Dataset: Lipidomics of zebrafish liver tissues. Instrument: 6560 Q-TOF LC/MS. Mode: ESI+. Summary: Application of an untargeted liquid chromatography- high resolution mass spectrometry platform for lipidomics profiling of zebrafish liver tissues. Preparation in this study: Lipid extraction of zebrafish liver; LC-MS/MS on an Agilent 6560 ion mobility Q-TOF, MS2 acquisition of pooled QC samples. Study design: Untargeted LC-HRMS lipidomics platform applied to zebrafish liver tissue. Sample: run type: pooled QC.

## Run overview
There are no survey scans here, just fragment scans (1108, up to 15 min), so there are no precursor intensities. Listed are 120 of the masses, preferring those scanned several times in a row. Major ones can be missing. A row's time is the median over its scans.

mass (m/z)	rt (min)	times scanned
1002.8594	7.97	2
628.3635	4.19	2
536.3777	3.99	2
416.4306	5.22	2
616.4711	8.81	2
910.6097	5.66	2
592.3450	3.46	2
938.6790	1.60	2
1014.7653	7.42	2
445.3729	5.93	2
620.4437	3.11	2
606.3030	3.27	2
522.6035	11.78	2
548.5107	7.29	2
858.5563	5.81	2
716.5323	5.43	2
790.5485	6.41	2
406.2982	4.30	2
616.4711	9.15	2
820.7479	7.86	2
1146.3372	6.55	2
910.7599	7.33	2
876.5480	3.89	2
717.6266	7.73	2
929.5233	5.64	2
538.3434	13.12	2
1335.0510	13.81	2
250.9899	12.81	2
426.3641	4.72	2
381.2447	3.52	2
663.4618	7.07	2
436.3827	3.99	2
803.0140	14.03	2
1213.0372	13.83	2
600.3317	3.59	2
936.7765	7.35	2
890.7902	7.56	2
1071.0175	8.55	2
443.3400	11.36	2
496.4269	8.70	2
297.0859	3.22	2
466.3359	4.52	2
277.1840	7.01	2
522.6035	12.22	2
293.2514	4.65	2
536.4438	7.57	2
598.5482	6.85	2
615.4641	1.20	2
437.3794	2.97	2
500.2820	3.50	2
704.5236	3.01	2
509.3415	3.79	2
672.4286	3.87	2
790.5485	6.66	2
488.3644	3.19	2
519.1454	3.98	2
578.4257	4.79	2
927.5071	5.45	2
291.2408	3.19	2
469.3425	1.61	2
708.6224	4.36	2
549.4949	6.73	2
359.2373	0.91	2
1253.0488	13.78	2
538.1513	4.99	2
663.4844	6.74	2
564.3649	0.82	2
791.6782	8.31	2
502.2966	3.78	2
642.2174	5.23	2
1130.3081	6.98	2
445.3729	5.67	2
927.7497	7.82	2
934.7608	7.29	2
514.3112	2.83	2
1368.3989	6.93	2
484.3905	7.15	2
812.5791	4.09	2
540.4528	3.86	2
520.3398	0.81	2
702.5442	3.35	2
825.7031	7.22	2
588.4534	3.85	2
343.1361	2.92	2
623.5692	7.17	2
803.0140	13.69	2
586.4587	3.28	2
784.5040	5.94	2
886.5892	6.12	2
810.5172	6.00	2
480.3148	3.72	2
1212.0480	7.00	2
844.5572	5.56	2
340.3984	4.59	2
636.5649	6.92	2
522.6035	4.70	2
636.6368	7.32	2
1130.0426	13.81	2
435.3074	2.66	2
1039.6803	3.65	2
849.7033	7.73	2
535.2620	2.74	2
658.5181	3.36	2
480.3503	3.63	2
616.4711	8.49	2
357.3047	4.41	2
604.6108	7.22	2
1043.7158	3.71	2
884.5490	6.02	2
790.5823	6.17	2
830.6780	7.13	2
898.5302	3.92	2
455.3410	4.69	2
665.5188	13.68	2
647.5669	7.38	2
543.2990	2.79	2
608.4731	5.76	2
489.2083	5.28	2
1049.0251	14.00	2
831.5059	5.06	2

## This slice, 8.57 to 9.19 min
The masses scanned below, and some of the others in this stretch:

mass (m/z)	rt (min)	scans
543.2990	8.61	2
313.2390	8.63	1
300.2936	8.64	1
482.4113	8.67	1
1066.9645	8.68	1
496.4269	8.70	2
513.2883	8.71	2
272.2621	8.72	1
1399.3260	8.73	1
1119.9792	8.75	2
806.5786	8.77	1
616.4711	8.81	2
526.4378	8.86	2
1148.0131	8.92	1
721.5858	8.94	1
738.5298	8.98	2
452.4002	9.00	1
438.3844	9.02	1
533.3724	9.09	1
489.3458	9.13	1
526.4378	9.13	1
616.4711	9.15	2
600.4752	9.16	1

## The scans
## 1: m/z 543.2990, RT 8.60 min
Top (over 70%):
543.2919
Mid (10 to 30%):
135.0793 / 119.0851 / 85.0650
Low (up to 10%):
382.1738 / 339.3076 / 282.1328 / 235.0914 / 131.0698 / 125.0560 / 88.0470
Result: Ion formula probably C29H44NaO8+. Another ion of the same compound would help confirm this.
Annotated peaks: 85.0650 = C5H9O+; 119.0851 = C9H11+; 131.0698 = C6H11O3+; 135.0793 = C9H11O+; 382.1738 = C21H27NaO5+•; 543.2919 = C29H44NaO8+ precursor

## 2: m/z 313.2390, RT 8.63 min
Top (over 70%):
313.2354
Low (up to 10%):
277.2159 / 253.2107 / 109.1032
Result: C18H33O4+; most likely C18H32O4 as [M+H]+. No structure assigned.

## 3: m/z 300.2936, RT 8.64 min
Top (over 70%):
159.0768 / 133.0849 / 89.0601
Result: Ion formula probably C18H38NO2+.

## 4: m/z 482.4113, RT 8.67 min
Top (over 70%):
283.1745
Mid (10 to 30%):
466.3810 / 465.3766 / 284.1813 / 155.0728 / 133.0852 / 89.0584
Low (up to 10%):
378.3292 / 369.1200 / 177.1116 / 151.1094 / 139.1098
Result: C25H56NO7+; most likely C25H52O7 as [M+NH4]+. No structure assigned.
Annotated peaks: 283.1745 = C12H27O7+; 465.3766 = C25H53O7+ (NH3 lost)

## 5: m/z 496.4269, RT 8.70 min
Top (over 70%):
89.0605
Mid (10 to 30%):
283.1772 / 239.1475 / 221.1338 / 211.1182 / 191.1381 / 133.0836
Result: C26H58NO7+; most likely C26H54O7 as [M+NH4]+. No structure assigned.
Annotated peaks: 211.1182 = C8H19O6+; 239.1475 = C10H23O6+

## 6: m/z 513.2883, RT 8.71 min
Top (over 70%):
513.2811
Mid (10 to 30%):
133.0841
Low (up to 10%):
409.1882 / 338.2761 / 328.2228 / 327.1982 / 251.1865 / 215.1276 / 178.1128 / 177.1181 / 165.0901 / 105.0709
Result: Ion formula probably C28H42NaO7+. Another ion of the same compound would help confirm this.

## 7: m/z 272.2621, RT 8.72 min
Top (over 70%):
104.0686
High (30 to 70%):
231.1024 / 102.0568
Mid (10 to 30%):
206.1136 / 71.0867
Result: Ion formula probably C16H34NO2+. This scan alone may not settle the call.

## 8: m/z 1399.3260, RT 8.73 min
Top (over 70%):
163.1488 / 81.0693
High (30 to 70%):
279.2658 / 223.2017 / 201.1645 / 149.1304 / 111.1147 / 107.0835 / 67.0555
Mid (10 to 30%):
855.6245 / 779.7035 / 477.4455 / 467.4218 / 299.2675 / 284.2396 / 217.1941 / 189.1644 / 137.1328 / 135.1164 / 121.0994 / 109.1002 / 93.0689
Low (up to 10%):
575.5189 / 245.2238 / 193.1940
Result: Low-mass fragments fit 163.1488 C12H19+, 137.1328 C10H17+, 135.1164 C10H15+, 81.0693 C6H9+.

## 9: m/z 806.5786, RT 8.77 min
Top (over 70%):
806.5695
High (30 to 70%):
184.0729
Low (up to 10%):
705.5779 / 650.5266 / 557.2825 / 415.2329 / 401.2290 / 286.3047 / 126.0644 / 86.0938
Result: PC 38:6, C46H80NO8P, [M+H]+; phosphatidylcholine by its class-specific fragments. Sum composition; the individual chains are not resolved.
Annotated peaks: 184.0729 = C5H15NO4P+; 401.2290 = C17H38O8P+; 650.5266 = C39H73NO4P+; 705.5779 = C43H80NO4P+•; 806.5695 = C46H81NO8P+ precursor

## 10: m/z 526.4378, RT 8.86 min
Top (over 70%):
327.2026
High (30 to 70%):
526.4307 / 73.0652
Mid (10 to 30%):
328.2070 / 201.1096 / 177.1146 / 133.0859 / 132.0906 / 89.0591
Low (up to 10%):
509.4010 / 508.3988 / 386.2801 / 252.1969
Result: The ion is C27H60NO8+.
Annotated peaks: 73.0652 = C4H9O+; 252.1969 = C15H26NO2+; 327.2026 = C14H31O8+; 526.4307 = C27H60NO8+ precursor

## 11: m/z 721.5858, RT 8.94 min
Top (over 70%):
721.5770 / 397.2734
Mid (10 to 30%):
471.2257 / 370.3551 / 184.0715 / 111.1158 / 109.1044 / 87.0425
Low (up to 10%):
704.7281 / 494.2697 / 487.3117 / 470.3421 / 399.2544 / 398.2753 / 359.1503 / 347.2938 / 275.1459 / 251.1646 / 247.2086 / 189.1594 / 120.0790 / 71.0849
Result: Low-mass fragments fit 111.1158 C8H15+, 71.0849 C5H11+.

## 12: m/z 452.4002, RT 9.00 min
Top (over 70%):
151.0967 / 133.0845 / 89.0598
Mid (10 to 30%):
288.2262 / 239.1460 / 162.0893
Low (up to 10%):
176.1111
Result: [M+NH4]+ of C24H50O6; a weak lead is CCCCCCCCCCCCCCOCCOCCOCCOCCOCCO or something close to it. Likely class: Organooxygen compounds.
Annotated peaks: 151.0967 = C6H15O4+
Structure candidates for C24H50O6 [M+NH4]+, most likely first: CCCCCCCCCCCCCCOCCOCCOCCOCCOCCO 0.32; something else 0.68

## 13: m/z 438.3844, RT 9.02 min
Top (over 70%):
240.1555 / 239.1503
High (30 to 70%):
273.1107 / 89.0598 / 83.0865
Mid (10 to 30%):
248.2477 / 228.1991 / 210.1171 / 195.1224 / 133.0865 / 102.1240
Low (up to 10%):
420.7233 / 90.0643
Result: Low-mass fragments fit 133.0865 C6H13O3+, 89.0598 C4H9O2+, 83.0865 C6H11+. Commonly read as 133.0865 (polyethylene glycol unit), 89.0598 (polyethylene glycol unit), though other structures fit.

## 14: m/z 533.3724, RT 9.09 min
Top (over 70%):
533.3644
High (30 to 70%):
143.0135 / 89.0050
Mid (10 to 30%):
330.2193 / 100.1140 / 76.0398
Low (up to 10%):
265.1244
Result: Ion formula probably C26H54NaO9+. Another ion of the same compound would help confirm this.

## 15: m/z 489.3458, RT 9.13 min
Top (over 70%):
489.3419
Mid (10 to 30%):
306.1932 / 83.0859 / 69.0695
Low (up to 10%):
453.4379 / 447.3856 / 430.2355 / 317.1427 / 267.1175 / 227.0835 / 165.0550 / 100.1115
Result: Ion formula probably C24H50NaO8+. Another ion of the same compound would help confirm this.

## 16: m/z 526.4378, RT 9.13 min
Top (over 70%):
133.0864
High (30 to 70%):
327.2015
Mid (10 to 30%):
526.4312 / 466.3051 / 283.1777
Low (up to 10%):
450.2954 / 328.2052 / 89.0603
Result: C27H60NO8+; most likely C27H56O8 as [M+NH4]+. No structure assigned.
Annotated peaks: 327.2015 = C14H31O8+; 526.4312 = C27H60NO8+ precursor
Structure candidates for C27H56O8 [M+NH4]+, most likely first: CCCCCCCCCCCCCOCCOCCOCCOCCOCCOCCOCCO 0.19; CCCCCCCCCCCC(C)OCCOCCOCCOCCOCCOCCOCCO (in silico) 0.10; something else 0.71

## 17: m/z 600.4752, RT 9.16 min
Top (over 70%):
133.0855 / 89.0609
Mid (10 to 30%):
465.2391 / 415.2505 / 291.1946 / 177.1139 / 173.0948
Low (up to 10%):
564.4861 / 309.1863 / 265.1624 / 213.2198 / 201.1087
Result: The ion is C30H66NO10+.
Annotated peaks: 133.0855 = C6H13O3+; 173.0948 = C12H13O+; 177.1139 = C11H15NO+•; 213.2198 = C14H29O+; 291.1946 = C18H27O3+; 415.2505 = C18H39O10+

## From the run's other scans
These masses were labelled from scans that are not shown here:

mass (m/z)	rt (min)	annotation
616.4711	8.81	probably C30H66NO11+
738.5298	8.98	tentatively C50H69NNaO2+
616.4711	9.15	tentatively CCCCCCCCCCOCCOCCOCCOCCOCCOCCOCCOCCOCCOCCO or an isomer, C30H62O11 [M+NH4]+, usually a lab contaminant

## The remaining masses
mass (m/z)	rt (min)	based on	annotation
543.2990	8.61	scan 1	tentatively C29H44NaO8+
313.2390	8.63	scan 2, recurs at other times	probably C18H32O4 [M+H]+ (perhaps background, or a peak's tail)
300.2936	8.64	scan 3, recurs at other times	tentatively C18H38NO2+ (perhaps background, or a peak's tail)
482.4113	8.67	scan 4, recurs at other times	probably C25H52O7 [M+NH4]+ (perhaps background, or a peak's tail)
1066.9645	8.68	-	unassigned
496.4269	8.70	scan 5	probably C26H54O7 [M+NH4]+
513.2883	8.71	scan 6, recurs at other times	tentatively C28H42NaO7+ (perhaps background, or a peak's tail)
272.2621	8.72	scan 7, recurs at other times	tentatively C16H34NO2+ (perhaps background, or a peak's tail)
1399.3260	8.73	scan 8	unassigned
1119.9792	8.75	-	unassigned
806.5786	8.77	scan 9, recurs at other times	PC 38:6, C46H80NO8P [M+H]+ (perhaps background, or a peak's tail)
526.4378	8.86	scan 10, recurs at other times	C27H60NO8+ (perhaps background, or a peak's tail)
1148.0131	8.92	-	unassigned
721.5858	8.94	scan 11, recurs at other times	unassigned (perhaps background, or a peak's tail)
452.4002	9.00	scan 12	tentatively CCCCCCCCCCCCCCOCCOCCOCCOCCOCCO or an isomer, C24H50O6 [M+NH4]+, usually a lab contaminant
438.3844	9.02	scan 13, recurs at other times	unassigned (perhaps background, or a peak's tail)
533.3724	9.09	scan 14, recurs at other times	tentatively C26H54NaO9+ (perhaps background, or a peak's tail)
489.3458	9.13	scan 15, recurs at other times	tentatively C24H50NaO8+ (perhaps background, or a peak's tail)
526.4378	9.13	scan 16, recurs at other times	probably C27H56O8 [M+NH4]+ (perhaps background, or a peak's tail)
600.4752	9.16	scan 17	C30H66NO10+